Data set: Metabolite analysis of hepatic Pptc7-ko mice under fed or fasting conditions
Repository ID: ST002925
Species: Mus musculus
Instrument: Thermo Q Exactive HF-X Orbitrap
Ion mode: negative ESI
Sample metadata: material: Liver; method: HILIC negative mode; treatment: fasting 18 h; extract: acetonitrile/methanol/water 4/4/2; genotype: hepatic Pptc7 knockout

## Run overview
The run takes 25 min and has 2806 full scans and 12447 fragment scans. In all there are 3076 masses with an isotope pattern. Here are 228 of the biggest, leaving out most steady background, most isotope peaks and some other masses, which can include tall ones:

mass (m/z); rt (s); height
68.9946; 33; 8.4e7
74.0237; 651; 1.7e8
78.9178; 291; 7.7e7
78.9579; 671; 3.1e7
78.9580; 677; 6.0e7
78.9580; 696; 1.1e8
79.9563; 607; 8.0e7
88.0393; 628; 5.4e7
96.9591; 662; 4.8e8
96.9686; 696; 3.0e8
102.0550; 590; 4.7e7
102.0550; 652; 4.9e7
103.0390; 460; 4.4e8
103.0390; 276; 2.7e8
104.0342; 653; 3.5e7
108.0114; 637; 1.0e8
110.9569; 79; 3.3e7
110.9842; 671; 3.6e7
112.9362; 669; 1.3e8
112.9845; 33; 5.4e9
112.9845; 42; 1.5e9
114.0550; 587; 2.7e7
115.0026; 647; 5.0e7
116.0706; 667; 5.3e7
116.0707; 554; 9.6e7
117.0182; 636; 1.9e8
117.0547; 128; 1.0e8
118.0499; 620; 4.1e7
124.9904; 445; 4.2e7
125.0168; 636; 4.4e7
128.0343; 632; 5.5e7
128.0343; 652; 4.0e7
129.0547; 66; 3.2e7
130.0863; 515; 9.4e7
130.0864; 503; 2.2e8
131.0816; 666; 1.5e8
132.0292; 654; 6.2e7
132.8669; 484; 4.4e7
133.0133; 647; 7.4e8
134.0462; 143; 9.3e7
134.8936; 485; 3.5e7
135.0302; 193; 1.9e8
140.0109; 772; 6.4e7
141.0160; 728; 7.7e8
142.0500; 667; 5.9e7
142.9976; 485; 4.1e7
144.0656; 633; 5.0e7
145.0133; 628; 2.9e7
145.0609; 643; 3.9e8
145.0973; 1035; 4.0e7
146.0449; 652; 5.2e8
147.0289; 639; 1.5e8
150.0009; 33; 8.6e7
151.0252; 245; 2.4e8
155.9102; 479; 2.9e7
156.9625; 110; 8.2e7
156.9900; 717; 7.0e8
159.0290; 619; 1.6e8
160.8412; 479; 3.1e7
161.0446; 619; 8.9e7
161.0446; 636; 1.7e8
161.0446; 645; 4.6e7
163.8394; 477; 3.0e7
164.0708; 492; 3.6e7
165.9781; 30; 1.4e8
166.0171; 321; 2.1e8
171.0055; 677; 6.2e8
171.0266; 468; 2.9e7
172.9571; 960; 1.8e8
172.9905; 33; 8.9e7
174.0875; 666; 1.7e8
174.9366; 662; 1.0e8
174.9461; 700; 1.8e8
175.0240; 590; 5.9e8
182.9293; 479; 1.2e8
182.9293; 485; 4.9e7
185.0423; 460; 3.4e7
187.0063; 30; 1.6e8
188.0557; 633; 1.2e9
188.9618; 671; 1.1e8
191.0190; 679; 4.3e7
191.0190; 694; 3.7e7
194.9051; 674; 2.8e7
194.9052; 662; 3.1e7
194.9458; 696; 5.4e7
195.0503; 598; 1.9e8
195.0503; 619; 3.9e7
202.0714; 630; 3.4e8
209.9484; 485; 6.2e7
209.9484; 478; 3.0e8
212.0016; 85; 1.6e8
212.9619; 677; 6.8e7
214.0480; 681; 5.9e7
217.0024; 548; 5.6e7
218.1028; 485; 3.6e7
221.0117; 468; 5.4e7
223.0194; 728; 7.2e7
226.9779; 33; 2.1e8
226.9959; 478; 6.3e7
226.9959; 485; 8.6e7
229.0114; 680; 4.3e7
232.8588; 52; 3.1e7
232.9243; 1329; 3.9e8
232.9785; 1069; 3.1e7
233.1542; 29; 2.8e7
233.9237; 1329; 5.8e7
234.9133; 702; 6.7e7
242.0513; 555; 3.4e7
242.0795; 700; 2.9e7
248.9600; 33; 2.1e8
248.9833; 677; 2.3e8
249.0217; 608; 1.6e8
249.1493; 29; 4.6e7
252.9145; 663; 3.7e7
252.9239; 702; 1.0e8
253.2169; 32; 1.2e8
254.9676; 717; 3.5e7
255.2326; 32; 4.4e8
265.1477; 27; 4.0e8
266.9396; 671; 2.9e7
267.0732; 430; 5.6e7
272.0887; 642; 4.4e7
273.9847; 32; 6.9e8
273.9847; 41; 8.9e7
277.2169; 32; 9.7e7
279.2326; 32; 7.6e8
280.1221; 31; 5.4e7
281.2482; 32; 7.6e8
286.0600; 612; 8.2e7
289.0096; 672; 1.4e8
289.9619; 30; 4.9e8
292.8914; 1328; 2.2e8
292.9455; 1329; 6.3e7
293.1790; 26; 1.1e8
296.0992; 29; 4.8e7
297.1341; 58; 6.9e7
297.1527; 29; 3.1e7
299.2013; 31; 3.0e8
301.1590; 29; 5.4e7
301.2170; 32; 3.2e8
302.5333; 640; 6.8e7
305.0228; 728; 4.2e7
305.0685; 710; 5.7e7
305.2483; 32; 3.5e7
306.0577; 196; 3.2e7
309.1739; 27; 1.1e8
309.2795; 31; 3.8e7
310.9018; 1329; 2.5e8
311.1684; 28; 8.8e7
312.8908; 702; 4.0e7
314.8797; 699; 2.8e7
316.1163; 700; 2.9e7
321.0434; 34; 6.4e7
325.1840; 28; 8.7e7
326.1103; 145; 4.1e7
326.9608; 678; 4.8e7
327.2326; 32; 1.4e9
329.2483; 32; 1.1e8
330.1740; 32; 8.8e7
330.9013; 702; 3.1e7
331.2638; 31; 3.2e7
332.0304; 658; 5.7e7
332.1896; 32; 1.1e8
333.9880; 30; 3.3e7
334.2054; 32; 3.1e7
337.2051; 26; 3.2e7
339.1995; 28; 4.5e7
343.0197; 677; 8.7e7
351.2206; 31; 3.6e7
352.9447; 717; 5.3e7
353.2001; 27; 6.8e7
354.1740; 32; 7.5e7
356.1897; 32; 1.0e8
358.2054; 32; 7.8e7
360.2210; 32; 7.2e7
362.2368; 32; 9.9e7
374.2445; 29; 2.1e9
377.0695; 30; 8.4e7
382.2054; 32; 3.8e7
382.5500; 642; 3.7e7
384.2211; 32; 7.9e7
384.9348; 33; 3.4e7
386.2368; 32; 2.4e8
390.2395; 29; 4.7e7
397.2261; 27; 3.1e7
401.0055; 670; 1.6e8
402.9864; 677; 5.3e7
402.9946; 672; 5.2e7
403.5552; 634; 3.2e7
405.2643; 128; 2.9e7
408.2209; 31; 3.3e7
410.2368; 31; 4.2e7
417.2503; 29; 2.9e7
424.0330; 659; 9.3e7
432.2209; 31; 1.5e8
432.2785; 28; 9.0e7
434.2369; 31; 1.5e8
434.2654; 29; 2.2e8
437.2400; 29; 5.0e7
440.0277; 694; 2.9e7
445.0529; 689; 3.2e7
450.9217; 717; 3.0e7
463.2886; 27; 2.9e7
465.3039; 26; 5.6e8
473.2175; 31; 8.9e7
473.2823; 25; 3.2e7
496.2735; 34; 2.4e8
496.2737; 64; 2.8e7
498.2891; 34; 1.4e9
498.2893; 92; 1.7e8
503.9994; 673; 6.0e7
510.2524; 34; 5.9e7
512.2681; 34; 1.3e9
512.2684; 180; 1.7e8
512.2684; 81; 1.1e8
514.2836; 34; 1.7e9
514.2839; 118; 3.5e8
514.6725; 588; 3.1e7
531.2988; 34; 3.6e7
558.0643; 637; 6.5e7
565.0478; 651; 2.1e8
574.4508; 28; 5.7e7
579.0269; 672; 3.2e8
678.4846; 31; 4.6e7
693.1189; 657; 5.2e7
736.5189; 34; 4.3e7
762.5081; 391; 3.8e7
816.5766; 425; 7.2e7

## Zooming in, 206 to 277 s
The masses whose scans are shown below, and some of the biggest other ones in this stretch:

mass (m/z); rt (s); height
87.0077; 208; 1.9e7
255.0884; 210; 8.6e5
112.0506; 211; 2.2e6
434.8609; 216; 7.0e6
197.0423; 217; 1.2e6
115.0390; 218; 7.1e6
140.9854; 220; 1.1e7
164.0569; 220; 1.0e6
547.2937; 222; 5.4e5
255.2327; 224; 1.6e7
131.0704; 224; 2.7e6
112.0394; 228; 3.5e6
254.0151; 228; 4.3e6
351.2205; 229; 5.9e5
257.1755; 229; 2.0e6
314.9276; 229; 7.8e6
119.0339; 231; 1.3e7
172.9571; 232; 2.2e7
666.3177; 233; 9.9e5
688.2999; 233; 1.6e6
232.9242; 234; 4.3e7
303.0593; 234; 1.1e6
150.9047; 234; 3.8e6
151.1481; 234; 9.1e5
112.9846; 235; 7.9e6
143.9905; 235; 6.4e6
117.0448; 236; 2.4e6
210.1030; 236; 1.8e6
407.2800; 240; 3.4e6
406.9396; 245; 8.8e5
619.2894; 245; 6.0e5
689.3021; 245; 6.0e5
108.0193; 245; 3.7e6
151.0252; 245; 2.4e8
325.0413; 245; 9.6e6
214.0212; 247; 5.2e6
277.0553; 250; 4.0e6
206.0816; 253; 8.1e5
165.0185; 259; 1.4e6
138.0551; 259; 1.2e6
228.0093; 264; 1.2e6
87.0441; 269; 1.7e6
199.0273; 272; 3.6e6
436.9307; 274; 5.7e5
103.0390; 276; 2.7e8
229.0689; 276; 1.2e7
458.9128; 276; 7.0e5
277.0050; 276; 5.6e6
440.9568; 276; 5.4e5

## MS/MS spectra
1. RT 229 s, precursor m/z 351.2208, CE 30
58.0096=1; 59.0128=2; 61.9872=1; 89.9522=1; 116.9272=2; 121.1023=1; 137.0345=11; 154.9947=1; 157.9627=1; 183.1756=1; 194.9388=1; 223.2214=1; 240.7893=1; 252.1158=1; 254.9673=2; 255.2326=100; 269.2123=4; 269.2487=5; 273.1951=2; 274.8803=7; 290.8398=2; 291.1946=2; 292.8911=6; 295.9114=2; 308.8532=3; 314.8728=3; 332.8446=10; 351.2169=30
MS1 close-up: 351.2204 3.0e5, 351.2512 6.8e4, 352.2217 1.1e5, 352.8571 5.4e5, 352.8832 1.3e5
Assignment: Tentative formulas, best first: C17H35O5S- 0.09. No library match.

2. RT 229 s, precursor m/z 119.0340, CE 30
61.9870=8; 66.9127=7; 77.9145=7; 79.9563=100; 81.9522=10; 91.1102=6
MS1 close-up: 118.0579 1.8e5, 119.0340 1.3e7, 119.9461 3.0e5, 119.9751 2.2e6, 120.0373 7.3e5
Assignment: Best ion formula, uncertain: C4H7O4-. Much of the strong signal is not assigned to this ion.

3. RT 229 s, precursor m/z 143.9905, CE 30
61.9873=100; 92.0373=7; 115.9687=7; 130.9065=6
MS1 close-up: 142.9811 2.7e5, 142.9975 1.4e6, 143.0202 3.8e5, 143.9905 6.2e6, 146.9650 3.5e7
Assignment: Reads as inorganic or metal-containing ion.

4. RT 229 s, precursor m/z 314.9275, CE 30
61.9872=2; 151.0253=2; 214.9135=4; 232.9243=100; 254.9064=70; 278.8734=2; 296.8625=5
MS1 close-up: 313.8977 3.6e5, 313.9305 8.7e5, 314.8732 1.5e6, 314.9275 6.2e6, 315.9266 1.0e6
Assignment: Reads as inorganic or metal-containing ion.

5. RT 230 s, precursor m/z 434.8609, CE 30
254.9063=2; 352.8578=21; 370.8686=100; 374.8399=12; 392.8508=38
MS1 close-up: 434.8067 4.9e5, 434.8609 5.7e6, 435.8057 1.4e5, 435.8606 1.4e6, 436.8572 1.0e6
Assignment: Reads as inorganic or metal-containing ion.

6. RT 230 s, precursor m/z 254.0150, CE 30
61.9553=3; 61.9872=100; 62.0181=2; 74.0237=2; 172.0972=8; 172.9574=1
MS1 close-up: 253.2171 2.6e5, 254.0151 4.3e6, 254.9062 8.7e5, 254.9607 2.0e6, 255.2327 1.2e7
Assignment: Tentative formulas, best first: C7H12NO5S2- 0.26. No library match.

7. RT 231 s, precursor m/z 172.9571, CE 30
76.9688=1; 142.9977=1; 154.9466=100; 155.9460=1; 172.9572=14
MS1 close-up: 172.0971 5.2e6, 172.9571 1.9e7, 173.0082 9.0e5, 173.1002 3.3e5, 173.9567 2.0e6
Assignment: Reads as inorganic or metal-containing ion.

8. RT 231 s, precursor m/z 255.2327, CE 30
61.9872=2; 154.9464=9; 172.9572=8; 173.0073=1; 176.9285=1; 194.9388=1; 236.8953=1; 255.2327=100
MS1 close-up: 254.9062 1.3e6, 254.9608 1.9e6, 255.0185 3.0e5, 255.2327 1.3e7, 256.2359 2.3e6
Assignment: Best ion formula, uncertain: C16H31O2-.

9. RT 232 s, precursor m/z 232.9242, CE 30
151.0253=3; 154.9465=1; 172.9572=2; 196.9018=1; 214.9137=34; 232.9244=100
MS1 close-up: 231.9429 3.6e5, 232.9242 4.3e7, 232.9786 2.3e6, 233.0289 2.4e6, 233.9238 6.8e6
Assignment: Reads as inorganic or metal-containing ion.

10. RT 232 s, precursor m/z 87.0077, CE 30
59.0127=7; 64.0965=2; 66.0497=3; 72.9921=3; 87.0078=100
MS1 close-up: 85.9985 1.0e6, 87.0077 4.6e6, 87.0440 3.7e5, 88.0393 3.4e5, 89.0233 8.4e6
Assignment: Best ion formula, uncertain: C3H3O3-.
Annotated peaks:
87.0078: precursor
72.9921: C2HO3- (CH2 lost)
59.0127: C2H3O2- (CO lost)

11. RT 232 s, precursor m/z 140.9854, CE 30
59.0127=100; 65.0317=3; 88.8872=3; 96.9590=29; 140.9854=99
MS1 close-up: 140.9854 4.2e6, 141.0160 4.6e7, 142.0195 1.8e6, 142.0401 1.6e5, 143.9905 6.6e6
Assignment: Best ion formula, uncertain: C2H5O5S-. A better scan would help confirm this. The spectrum may be mixed.
Annotated peaks:
140.9854: precursor
96.9590: HO4S- (C2H4O lost)
59.0127: C2H3O2- (H2O3S lost)

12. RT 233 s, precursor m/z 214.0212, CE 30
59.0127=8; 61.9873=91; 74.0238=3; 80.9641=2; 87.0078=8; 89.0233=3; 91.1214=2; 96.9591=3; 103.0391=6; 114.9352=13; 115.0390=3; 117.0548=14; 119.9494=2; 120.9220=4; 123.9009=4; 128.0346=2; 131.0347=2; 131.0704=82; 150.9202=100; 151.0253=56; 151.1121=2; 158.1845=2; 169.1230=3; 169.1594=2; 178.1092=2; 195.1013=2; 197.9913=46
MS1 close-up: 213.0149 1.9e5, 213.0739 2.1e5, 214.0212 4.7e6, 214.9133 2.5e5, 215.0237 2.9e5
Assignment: No confident formula. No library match.

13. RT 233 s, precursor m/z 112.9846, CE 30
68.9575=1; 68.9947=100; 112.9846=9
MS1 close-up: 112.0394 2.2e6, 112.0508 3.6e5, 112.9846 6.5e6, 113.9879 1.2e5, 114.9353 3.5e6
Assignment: [M-H]- of C2HF3O2, probably Trifluoroacetic acid, O=C(O)C(F)(F)F. Likely class: Carboxylic acids and derivatives. A better scan would help confirm this.
Ranked candidates for C2HF3O2 [M-H]-:
Trifluoroacetic acid, O=C(O)C(F)(F)F: 0.77
not listed: 0.23
Annotated peaks:
112.9846: precursor
68.9947: CF3- (CO2 lost)

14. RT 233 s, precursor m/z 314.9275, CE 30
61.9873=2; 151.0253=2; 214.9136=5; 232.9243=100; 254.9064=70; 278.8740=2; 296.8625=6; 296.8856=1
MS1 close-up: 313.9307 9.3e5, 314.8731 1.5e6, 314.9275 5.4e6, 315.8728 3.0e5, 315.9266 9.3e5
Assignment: Reads as inorganic or metal-containing ion.

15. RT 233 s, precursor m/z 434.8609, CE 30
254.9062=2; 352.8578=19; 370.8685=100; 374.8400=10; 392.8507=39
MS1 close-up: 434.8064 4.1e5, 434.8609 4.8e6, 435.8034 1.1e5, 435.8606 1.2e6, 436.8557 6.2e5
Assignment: Reads as inorganic or metal-containing ion.

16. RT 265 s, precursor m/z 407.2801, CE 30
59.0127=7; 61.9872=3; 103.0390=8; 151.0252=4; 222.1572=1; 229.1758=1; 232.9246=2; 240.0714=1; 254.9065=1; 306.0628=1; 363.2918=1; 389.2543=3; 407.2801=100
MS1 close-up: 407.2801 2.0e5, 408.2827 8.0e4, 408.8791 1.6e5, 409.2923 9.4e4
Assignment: No confident formula. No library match.

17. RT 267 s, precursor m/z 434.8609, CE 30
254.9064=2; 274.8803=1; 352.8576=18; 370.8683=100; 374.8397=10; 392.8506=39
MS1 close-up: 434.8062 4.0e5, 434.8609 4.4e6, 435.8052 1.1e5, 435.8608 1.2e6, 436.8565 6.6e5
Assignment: Reads as inorganic or metal-containing ion.

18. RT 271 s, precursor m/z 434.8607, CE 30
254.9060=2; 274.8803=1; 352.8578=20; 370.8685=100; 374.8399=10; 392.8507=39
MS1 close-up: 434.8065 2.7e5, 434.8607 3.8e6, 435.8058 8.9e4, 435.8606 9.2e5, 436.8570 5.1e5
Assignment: Reads as inorganic or metal-containing ion.

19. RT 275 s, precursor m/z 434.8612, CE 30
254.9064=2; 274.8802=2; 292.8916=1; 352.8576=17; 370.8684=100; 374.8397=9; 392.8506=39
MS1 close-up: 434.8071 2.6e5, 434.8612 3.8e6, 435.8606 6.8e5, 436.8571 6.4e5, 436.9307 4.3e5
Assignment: Reads as inorganic or metal-containing ion.

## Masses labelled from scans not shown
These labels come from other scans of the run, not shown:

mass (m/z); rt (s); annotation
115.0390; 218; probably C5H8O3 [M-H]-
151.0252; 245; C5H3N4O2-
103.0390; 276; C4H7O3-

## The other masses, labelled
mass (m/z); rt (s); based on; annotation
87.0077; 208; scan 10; tentatively C3H3O3-
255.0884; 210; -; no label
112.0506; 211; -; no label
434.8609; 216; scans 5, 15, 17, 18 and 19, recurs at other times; probably an inorganic or metal-containing ion (perhaps background, or a peak's tail)
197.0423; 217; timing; probably [M-H+CH3COONa]- of the molecule that gives 115.0390 (C5H8O3)
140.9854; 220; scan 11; tentatively C2H5O5S- (the spectrum may be mixed)
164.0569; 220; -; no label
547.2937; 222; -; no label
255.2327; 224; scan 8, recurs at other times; tentatively C16H31O2- (perhaps background, or a peak's tail)
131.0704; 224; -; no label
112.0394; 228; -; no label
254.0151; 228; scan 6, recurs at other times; no label (perhaps background, or a peak's tail)
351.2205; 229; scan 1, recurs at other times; no label (perhaps background, or a peak's tail)
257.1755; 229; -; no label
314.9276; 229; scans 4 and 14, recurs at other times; probably an inorganic or metal-containing ion (perhaps background, or a peak's tail)
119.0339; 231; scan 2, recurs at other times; tentatively C4H7O4- (the spectrum may be mixed) (perhaps background, or a peak's tail)
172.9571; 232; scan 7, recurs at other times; probably an inorganic or metal-containing ion (perhaps background, or a peak's tail)
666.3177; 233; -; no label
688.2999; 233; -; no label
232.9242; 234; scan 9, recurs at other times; probably an inorganic or metal-containing ion (perhaps background, or a peak's tail)
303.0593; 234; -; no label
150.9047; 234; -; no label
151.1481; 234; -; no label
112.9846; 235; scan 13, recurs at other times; likely Trifluoroacetic acid, C2HF3O2 [M-H]-, usually a lab contaminant (perhaps background, or a peak's tail)
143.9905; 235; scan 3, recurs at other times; probably an inorganic or metal-containing ion (perhaps background, or a peak's tail)
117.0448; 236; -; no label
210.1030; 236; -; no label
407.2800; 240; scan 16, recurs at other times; no label (perhaps background, or a peak's tail)
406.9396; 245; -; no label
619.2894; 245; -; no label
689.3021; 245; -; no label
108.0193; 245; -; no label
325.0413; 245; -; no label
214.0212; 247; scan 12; no label
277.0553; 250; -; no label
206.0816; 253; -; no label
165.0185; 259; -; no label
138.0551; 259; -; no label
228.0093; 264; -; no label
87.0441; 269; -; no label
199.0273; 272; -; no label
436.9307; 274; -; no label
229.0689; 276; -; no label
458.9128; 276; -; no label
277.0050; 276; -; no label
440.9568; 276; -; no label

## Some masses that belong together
- At 218 s, 2 masses probably come from one molecule, C5H8O3: 115.0390 [M-H]- and 197.0423 [M-H+CH3COONa]-.